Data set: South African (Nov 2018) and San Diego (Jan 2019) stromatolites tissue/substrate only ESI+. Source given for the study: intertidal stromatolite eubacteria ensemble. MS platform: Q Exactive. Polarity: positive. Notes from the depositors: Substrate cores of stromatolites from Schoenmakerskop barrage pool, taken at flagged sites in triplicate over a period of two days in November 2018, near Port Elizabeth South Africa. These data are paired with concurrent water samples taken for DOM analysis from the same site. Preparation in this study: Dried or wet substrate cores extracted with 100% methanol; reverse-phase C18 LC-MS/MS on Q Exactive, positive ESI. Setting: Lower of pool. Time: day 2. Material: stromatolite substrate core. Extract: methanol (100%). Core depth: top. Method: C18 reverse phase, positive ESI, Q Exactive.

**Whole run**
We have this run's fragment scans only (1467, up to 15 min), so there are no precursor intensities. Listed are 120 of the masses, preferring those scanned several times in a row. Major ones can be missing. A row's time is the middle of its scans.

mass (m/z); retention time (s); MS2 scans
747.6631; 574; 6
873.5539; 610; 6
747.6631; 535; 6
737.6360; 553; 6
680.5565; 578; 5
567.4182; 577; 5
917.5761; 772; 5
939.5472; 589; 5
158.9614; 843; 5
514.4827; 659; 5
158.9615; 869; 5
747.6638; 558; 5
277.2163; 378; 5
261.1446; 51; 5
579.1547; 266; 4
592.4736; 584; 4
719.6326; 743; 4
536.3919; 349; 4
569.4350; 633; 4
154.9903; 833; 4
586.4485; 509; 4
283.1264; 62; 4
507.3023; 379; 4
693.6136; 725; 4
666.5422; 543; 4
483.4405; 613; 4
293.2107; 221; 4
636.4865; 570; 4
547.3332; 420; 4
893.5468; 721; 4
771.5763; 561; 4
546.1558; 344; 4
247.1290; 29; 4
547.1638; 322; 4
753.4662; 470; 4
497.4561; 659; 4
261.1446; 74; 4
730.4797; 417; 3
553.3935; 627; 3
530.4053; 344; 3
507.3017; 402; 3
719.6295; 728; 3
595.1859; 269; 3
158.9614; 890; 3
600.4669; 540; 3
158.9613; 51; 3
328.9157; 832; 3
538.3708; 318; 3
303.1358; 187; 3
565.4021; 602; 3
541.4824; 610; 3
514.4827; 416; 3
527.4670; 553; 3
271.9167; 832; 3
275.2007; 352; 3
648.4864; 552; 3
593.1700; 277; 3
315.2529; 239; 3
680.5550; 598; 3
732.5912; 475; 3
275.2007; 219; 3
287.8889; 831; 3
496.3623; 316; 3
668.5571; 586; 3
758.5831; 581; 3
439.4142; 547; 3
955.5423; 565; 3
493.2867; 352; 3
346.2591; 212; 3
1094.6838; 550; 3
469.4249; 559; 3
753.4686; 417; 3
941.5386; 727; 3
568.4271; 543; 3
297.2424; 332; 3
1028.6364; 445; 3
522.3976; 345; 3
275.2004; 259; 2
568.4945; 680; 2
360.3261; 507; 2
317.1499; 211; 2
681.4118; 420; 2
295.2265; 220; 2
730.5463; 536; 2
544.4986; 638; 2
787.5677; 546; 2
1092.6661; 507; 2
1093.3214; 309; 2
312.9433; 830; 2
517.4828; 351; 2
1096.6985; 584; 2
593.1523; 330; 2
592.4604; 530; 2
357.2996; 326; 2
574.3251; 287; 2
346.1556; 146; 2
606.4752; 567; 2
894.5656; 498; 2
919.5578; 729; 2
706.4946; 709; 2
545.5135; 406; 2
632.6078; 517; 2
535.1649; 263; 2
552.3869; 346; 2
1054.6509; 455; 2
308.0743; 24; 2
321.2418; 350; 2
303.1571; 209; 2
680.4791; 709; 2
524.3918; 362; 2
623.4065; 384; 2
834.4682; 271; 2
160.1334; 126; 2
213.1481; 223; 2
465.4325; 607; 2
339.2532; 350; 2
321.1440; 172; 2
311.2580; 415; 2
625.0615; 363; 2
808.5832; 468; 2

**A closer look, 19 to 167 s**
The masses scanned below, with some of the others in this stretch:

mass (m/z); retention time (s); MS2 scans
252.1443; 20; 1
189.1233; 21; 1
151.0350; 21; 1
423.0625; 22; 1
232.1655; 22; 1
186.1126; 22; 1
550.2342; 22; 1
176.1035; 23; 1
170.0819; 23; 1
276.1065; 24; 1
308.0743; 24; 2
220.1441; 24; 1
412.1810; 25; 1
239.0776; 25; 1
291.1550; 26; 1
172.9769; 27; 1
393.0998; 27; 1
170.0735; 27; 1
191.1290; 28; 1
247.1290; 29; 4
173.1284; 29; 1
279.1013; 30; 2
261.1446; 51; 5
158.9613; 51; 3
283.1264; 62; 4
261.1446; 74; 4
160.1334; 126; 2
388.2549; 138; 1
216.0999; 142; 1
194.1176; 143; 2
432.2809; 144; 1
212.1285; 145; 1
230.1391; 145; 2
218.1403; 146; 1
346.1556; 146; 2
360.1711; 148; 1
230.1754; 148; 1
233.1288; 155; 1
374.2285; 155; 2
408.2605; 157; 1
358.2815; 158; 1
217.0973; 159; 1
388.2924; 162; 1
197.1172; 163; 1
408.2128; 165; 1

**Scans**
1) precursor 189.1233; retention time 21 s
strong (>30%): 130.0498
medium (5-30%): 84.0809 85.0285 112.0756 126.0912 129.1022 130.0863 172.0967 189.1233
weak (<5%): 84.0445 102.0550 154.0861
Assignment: The ion is C8H17N2O3+.
Peak formulas, by exact mass:
- 189.1233: C8H17N2O3+ precursor
- 172.0967: C8H14NO3+ (loss of NH3)
- 130.0863: C6H12NO2+ (loss of C2H5NO)
- 130.0498: C5H8NO3+ (loss of C3H9N)
- 129.1022: C6H13N2O+ (loss of C2H4O2)
- 126.0912: C7H12NO+ (loss of CH5NO2)
- 112.0756: C6H10NO+ (loss of C2H7NO2)
- 102.0550: C4H8NO2+ (loss of C4H9NO)
- 85.0285: C4H5O2+
- 84.0809: C5H10N+

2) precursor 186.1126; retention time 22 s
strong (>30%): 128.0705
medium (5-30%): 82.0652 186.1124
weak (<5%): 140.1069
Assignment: The ion is C9H16NO3+.
Peak formulas, by exact mass:
- 186.1124: C9H16NO3+ precursor
- 128.0705: C6H10NO2+ (loss of C3H6O)
- 82.0652: C5H8N+

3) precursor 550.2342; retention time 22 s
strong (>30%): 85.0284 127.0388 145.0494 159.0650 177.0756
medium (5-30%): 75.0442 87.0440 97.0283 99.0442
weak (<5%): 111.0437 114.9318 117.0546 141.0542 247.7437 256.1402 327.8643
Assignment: Likely formula C20H36O16 ([M+NH4]+, ion C20H40NO16+).
Peak formulas, by exact mass:
- 177.0756: C7H13O5+
- 159.0650: C7H11O4+
- 145.0494: C6H9O4+
- 127.0388: C6H7O3+
- 99.0442: C5H7O2+
- 97.0283: C5H5O2+
- 87.0440: C4H7O2+
- 85.0284: C4H5O2+
- 75.0442: C3H7O2+

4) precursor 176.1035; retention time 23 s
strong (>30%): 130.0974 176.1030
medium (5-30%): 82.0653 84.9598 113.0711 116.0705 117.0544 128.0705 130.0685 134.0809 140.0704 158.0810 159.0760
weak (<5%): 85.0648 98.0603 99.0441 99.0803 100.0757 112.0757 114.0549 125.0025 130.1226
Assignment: Likely formula C6H13N3O3 ([M+H]+, ion C6H14N3O3+).
Peak formulas, by exact mass:
- 176.1030: C6H14N3O3+ precursor
- 159.0760: C6H11N2O3+ (loss of NH3)
- 134.0809: C5H12NO3+ (loss of CH2N2)
- 130.0974: C5H12N3O+ (loss of CH2O2)
- 117.0544: C5H9O3+ (loss of CH5N3)
- 116.0705: C5H10NO2+ (loss of CH4N2O)
- 113.0711: C5H9N2O+ (loss of CH5NO2)
- 100.0757: C5H10NO+ (loss of CH4N2O2)
- 99.0441: C5H7O2+ (loss of CH7N3O)
- 98.0603: C5H8NO+ (loss of CH6N2O2)
- 82.0653: C5H8N+ (loss of CH6N2O3)
Candidates for C6H13N3O3 [M+H]+, with the chance of each:
- 5-Guanidino-2-hydroxypentanoic acid, N=C(N)NCCCC(O)C(=O)O 0.44
- not listed 0.56

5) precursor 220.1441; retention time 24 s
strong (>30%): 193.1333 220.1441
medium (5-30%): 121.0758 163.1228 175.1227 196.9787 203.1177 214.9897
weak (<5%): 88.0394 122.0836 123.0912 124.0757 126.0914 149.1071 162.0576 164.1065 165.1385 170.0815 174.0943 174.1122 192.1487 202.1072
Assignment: Likely formula C12H17N3O ([M+H]+, ion C12H18N3O+).
Peak formulas, by exact mass:
- 220.1441: C12H18N3O+ precursor
- 203.1177: C12H15N2O+ (loss of NH3)
- 193.1333: C11H17N2O+ (loss of HCN)
- 192.1487: C11H18N3+ (loss of CO)
- 175.1227: C11H15N2+ (loss of CH3NO)
- 165.1385: C10H17N2+ (loss of C2HNO)
- 164.1065: C10H14NO+ (loss of C2H4N2)
- 163.1228: C10H15N2+ (loss of C2H3NO)
- 149.1071: C9H13N2+ (loss of C3H5NO)
- 124.0757: C7H10NO+ (loss of C5H8N2)
- 123.0912: C7H11N2+ (loss of C5H7NO)
- 121.0758: C7H9N2+ (loss of C5H9NO)

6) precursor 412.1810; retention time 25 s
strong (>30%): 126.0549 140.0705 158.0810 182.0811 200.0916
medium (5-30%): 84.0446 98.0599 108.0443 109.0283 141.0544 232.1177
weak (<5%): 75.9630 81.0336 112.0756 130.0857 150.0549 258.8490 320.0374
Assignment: Ion formula probably C16H30NO11+.
Peak formulas, by exact mass:
- 232.1177: C10H18NO5+
- 200.0916: C9H14NO4+
- 182.0811: C9H12NO3+
- 158.0810: C7H12NO3+
- 150.0549: C8H8NO2+
- 141.0544: C7H9O3+
- 140.0705: C7H10NO2+
- 126.0549: C6H8NO2+
- 112.0756: C6H10NO+
- 109.0283: C6H5O2+
- 108.0443: C6H6NO+
- 98.0599: C5H8NO+
- 84.0446: C4H6NO+

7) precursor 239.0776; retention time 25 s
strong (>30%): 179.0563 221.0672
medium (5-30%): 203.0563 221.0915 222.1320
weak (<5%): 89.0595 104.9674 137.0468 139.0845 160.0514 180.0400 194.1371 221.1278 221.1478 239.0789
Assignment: Likely formula C9H10N4O4 ([M+H]+, ion C9H11N4O4+).
Peak formulas, by exact mass:
- 239.0789: C9H11N4O4+ precursor
- 221.0672: C9H9N4O3+ (loss of H2O)
- 203.0563: C9H7N4O2+ (loss of 2 H2O)
- 179.0563: C7H7N4O2+ (loss of C2H4O2)
Candidates for C9H10N4O4 [M+H]+, with the chance of each:
- 6-[(1S,2R)-1,2-dihydroxypropyl]-1H-pteridine-2,4-dione, CC(O)C(O)c1cnc2[nH]c(=O)[nH]c(=O)c2n1 0.07
- O=c1[nH]c(C2OCC(O)C2O)nc2nc[nH]c12 0.04
- not listed 0.89

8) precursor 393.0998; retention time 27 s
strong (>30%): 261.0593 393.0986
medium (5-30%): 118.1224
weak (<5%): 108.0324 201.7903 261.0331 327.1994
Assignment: Ion formula probably C13H22NaO12+.

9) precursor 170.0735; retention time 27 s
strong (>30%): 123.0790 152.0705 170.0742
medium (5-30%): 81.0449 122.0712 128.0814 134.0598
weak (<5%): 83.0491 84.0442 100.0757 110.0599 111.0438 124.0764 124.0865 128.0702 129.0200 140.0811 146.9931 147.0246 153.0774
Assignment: Precursor loses CH4S to 122.0712. By mass alone: 122.0712 C6H8N3+, 81.0449 C4H5N2+. No confident formula. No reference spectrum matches.

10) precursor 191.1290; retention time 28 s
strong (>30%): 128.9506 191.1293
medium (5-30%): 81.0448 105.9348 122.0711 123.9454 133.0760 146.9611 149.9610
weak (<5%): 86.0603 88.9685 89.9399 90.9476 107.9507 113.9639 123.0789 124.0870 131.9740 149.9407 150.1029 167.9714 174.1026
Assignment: Ion formula probably C10H15N4+.

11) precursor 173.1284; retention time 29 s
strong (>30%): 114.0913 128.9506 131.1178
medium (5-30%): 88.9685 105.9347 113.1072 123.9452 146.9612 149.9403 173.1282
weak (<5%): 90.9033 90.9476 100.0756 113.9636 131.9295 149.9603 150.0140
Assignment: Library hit: N-(4-acetamidobutyl)acetamide; C8H16N2O2; [M+H]+; CC(=O)NCCCCNC(C)=O. No standard was run, so an isomer is possible.
Peak formulas, by exact mass:
- 173.1282: C8H17N2O2+ precursor
- 131.1178: C6H15N2O+ (loss of C2H2O)
- 114.0913: C6H12NO+ (loss of C2H5NO)
- 113.1072: C6H13N2+ (loss of C2H4O2)

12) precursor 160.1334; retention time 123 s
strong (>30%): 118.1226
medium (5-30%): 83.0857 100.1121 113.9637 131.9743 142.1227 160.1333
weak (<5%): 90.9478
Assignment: The ion is C8H18NO2+.
Peak formulas, by exact mass:
- 160.1333: C8H18NO2+ precursor
- 142.1227: C8H16NO+ (loss of H2O)
- 118.1226: C6H16NO+ (loss of C2H2O)
- 100.1121: C6H14N+ (loss of C2H4O2)
- 83.0857: C6H11+ (loss of C2H7NO2)

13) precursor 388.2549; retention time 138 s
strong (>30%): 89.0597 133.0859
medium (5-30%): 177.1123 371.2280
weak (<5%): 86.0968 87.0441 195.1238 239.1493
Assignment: Octaethylene glycol, OCCOCCOCCOCCOCCOCCOCCOCCO; C16H34O9, [M+NH4]+. No standard was run.
Peak formulas, by exact mass:
- 371.2280: C16H35O9+ (loss of NH3)
- 177.1123: C8H17O4+
- 133.0859: C6H13O3+
- 89.0597: C4H9O2+
Candidates for C16H34O9 [M+NH4]+, with the chance of each:
- Octaethylene glycol, OCCOCCOCCOCCOCCOCCOCCOCCO 0.90
- not listed 0.10

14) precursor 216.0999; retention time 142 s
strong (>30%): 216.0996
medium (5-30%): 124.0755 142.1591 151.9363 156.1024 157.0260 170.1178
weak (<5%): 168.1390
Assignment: The ion is C11H15NNaO2+. Another ion of the same compound would help confirm this.
Peak formulas, by exact mass:
- 216.0996: C11H15NNaO2+ precursor
- 157.0260: C8H6NaO2+ (loss of C3H9N)
- 156.1024: C8H14NO2+ (loss of C3HNa)
- 124.0755: C7H10NO+ (loss of C4H5NaO)

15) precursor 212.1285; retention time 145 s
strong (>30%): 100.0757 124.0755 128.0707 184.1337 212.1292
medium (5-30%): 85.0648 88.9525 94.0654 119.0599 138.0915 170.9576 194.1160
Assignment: The ion is C11H18NO3+.
Peak formulas, by exact mass:
- 212.1292: C11H18NO3+ precursor
- 184.1337: C10H18NO2+ (loss of CO)
- 138.0915: C8H12NO+ (loss of C3H6O2)
- 128.0707: C6H10NO2+ (loss of C5H8O)
- 124.0755: C7H10NO+ (loss of C4H8O2)
- 100.0757: C5H10NO+
- 94.0654: C6H8N+
- 85.0648: C5H9O+

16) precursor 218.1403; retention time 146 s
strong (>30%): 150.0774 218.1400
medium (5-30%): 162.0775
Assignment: Likely formula C11H15N5 ([M+H]+, ion C11H16N5+).
Peak formulas, by exact mass:
- 218.1400: C11H16N5+ precursor
- 162.0775: C7H8N5+ (loss of C4H8)
- 150.0774: C6H8N5+ (loss of C5H8)
Candidates for C11H15N5 [M+H]+, with the chance of each:
- 9-methyl-N-(3-methylbut-2-enyl)purin-6-amine, CC(C)=CCNc1ncnc2c1ncn2C 0.50
- CC(C)=CCNc1ncnc2c1cnn2C 0.07
- 7-methyl-N-(3-methylbut-2-enyl)purin-6-amine, CC(C)=CCNc1ncnc2ncn(C)c12 0.07
- not listed 0.36

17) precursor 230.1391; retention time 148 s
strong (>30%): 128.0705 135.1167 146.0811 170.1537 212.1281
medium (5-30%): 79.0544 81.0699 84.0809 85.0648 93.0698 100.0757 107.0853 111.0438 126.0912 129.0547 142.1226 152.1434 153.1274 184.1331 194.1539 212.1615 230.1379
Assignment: Likely formula C11H19NO4 ([M+H]+, ion C11H20NO4+).
Peak formulas, by exact mass:
- 230.1379: C11H20NO4+ precursor
- 212.1281: C11H18NO3+ (loss of H2O)
- 184.1331: C10H18NO2+ (loss of CH2O2)
- 153.1274: C10H17O+ (loss of CH3NO3)
- 152.1434: C10H18N+ (loss of CH2O4)
- 146.0811: C6H12NO3+ (loss of C5H8O)
- 142.1226: C8H16NO+ (loss of C3H4O3)
- 135.1167: C10H15+ (loss of CH5NO4)
- 129.0547: C6H9O3+
- 128.0705: C6H10NO2+
- 126.0912: C7H12NO+
- 111.0438: C6H7O2+
- 107.0853: C8H11+
- 100.0757: C5H10NO+
- 93.0698: C7H9+
- 85.0648: C5H9O+
- 84.0809: C5H10N+
- 81.0699: C6H9+
- 79.0544: C6H7+

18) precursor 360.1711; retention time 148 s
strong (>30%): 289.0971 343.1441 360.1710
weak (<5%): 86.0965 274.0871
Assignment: Ion formula probably C22H22N3O2+.
Peak formulas, by exact mass:
- 360.1710: C22H22N3O2+ precursor
- 343.1441: C22H19N2O2+ (loss of NH3)
- 289.0971: C18H13N2O2+ (loss of C4H9N)

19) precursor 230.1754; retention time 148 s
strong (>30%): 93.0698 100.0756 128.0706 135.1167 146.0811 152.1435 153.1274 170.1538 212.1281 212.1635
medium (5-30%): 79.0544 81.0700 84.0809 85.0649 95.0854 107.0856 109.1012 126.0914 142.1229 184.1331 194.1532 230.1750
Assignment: The ion is C12H24NO3+.
Peak formulas, by exact mass:
- 230.1750: C12H24NO3+ precursor
- 212.1635: C12H22NO2+ (loss of H2O)
- 194.1532: C12H20NO+ (loss of 2 H2O)
- 184.1331: C10H18NO2+ (loss of C2H6O)
- 170.1538: C10H20NO+ (loss of C2H4O2)
- 153.1274: C10H17O+ (loss of C2H7NO2)
- 152.1435: C10H18N+ (loss of C2H6O3)
- 146.0811: C6H12NO3+ (loss of C6H12)
- 142.1229: C8H16NO+ (loss of C4H8O2)
- 135.1167: C10H15+
- 128.0706: C6H10NO2+
- 126.0914: C7H12NO+
- 109.1012: C8H13+
- 107.0856: C8H11+
- 100.0756: C5H10NO+
- 95.0854: C7H11+
- 93.0698: C7H9+
- 85.0649: C5H9O+
- 84.0809: C5H10N+
- 81.0700: C6H9+
- 79.0544: C6H7+

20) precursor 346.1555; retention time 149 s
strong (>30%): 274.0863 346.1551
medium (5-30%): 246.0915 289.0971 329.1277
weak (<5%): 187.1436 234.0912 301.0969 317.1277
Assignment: Likely formula C21H19N3O2 ([M+H]+, ion C21H20N3O2+).
Peak formulas, by exact mass:
- 346.1551: C21H20N3O2+ precursor
- 329.1277: C21H17N2O2+ (loss of NH3)
- 289.0971: C18H13N2O2+ (loss of C3H7N)
- 274.0863: C18H12NO2+ (loss of C3H8N2)
- 246.0915: C17H12NO+

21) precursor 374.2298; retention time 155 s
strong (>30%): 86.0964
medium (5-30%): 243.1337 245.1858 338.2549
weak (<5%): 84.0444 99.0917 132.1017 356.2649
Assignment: [M+H]+ of C17H31N3O6; a weak lead is CC(C)CC(NC(=O)C(CC(C)C)NC(=O)CCC(N)C(=O)O)C(=O)O or something close to it. Class: Carboxylic acids and derivatives.
Peak formulas, by exact mass:
- 245.1858: C12H25N2O3+
- 243.1337: C11H19N2O4+
- 99.0917: C5H11N2+
- 86.0964: C5H12N+
Candidates for C17H31N3O6 [M+H]+, with the chance of each:
- CC(C)CC(NC(=O)C(CC(C)C)NC(=O)CCC(N)C(=O)O)C(=O)O 0.41
- CCCCC(NC(=O)C(CC(C)C)NC(=O)CCC(N)C(=O)O)C(=O)O 0.04
- not listed 0.55

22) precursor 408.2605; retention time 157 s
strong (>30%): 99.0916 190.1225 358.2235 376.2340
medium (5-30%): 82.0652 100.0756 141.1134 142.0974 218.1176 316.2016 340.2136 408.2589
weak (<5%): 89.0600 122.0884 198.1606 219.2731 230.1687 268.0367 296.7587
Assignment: Ion formula probably C20H34N5O4+.
Peak formulas, by exact mass:
- 408.2589: C20H34N5O4+ precursor
- 376.2340: C19H30N5O3+ (loss of CH4O)
- 358.2235: C19H28N5O2+
- 340.2136: C19H26N5O+
- 316.2016: C18H26N3O2+ (loss of C2H8N2O2)
- 218.1176: C13H16NO2+
- 190.1225: C12H16NO+
- 142.0974: C6H12N3O+
- 141.1134: C6H13N4+
- 100.0756: C5H10NO+
- 99.0916: C5H11N2+
- 82.0652: C5H8N+

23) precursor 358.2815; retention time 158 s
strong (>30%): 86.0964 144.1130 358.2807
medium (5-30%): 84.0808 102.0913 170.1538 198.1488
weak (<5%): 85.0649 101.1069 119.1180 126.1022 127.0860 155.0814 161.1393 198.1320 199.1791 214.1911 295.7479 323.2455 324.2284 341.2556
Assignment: Likely formula C17H35N5O3 ([M+H]+, ion C17H36N5O3+).
Peak formulas, by exact mass:
- 358.2807: C17H36N5O3+ precursor
- 341.2556: C17H33N4O3+ (loss of NH3)
- 198.1488: C11H20NO2+
- 170.1538: C10H20NO+
- 161.1393: C6H17N4O+
- 155.0814: C7H11N2O2+
- 144.1130: C6H14N3O+
- 127.0860: C6H11N2O+
- 126.1022: C6H12N3+
- 119.1180: C5H15N2O+
- 102.0913: C5H12NO+
- 101.1069: C5H13N2+
- 86.0964: C5H12N+
- 84.0808: C5H10N+
Candidates for C17H35N5O3 [M+H]+, with the chance of each:
- CC(C)CC(=O)NC(CC(C)C)C(=O)NC(CO)CCCNC(=N)N (in silico) 0.13
- CCC(C)C(NC(=O)CC(C)C)C(=O)NC(CO)CCCNC(=N)N (in silico) 0.03
- not listed 0.84

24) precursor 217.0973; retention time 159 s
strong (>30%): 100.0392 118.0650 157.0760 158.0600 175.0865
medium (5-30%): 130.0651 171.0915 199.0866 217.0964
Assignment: [M+H]+ of C12H12N2O2, probably N-Acetyl-beta-oxotryptamine, CC(=O)NCC(=O)c1c[nH]c2ccccc12.
Peak formulas, by exact mass:
- 217.0964: C12H13N2O2+ precursor
- 199.0866: C12H11N2O+ (loss of H2O)
- 175.0865: C10H11N2O+ (loss of C2H2O)
- 171.0915: C11H11N2+ (loss of CH2O2)
- 158.0600: C10H8NO+ (loss of C2H5NO)
- 157.0760: C10H9N2+ (loss of C2H4O2)
- 130.0651: C9H8N+ indolylmethyl (quinolinium)
- 118.0650: C8H8N+ (loss of C4H5NO2)
- 100.0392: C4H6NO2+
Candidates for C12H12N2O2 [M+H]+, with the chance of each:
- N-Acetyl-beta-oxotryptamine, CC(=O)NCC(=O)c1c[nH]c2ccccc12 0.71
- N-[(1S)-1-(1H-indol-3-yl)-2-oxoethyl]acetamide, CC(=O)NC(C=O)c1c[nH]c2ccccc12 0.04
- not listed 0.25

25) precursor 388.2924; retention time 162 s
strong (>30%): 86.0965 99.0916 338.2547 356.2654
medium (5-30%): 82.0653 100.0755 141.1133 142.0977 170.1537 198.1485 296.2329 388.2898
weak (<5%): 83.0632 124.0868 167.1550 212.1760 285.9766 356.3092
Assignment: Precursor loses CH4O to 356.2654. By mass alone: 170.1537 C10H20NO+, 142.0977 C6H12N3O+, 141.1133 C6H13N4+, 100.0755 C5H10NO+, 99.0916 C5H11N2+, 86.0965 C5H12N+, 82.0653 C5H8N+. Possible markers: 86.0965 (leucine or isoleucine immonium). Candidate ion formulas, none certain: C18H38N5O4+ 0.10. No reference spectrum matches.

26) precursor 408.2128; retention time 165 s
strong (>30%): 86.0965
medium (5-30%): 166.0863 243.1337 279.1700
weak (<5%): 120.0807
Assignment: Likely formula C20H29N3O6 ([M+H]+, ion C20H30N3O6+).
Peak formulas, by exact mass:
- 279.1700: C15H23N2O3+
- 243.1337: C11H19N2O4+
- 166.0863: C9H12NO2+
- 120.0807: C8H10N+
- 86.0965: C5H12N+
Candidates for C20H29N3O6 [M+H]+, with the chance of each:
- CC(C)CC(NC(=O)CCC(N)C(=O)O)C(=O)NC(Cc1ccccc1)C(=O)O (in silico) 0.20
- CCC(C)C(NC(=O)CCC(N)C(=O)O)C(=O)NC(Cc1ccccc1)C(=O)O 0.12
- not listed 0.68

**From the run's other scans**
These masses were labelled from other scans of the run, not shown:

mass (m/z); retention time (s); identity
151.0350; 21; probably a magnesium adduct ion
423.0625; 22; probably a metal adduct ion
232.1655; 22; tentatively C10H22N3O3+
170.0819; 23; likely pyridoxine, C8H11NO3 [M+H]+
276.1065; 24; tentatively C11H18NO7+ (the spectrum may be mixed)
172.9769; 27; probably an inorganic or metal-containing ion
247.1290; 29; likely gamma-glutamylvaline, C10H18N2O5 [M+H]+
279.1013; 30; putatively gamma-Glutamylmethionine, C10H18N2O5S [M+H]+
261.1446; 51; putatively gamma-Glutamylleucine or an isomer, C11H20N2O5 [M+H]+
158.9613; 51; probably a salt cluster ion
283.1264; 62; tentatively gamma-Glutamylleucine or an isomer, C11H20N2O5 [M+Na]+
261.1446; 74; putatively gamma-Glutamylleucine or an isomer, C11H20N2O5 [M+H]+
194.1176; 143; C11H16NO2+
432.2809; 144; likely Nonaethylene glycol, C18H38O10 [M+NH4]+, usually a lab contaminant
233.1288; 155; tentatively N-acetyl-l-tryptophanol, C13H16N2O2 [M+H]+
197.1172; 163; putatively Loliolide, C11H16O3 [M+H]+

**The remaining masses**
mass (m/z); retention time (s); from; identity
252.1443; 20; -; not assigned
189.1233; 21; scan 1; C8H17N2O3+
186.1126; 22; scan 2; C9H16NO3+
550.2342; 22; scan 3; probably C20H36O16 [M+NH4]+
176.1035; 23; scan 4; probably C6H13N3O3 [M+H]+
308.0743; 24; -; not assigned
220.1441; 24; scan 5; probably C12H17N3O [M+H]+
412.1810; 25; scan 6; tentatively C16H30NO11+
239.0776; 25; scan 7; probably C9H10N4O4 [M+H]+
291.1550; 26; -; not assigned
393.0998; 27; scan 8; tentatively C13H22NaO12+
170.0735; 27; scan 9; not assigned
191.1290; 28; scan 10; tentatively C10H15N4+
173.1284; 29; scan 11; putatively N-(4-acetamidobutyl)acetamide, C8H16N2O2 [M+H]+
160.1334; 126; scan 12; C8H18NO2+
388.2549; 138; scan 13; Octaethylene glycol, C16H34O9 [M+NH4]+, usually a lab contaminant
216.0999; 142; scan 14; probably C11H15NNaO2+
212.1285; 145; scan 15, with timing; probably [M+H-H2O]+ of the molecule that gives 230.1391 (C11H19NO4)
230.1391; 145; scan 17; probably C11H19NO4 [M+H]+
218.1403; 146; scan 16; probably C11H15N5 [M+H]+
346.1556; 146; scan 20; probably C21H19N3O2 [M+H]+
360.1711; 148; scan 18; tentatively C22H22N3O2+
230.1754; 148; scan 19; C12H24NO3+
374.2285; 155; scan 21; tentatively CC(C)CC(NC(=O)C(CC(C)C)NC(=O)CCC(N)C(=O)O)C(=O)O or an isomer, C17H31N3O6 [M+H]+
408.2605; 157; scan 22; tentatively C20H34N5O4+
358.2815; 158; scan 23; probably C17H35N5O3 [M+H]+
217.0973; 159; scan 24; likely N-Acetyl-beta-oxotryptamine, C12H12N2O2 [M+H]+
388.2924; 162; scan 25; not assigned
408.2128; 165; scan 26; probably C20H29N3O6 [M+H]+

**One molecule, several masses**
- At 145 s, 2 masses probably come from one molecule, C11H19NO4: 230.1391 [M+H]+ and 212.1285 [M+H-H2O]+.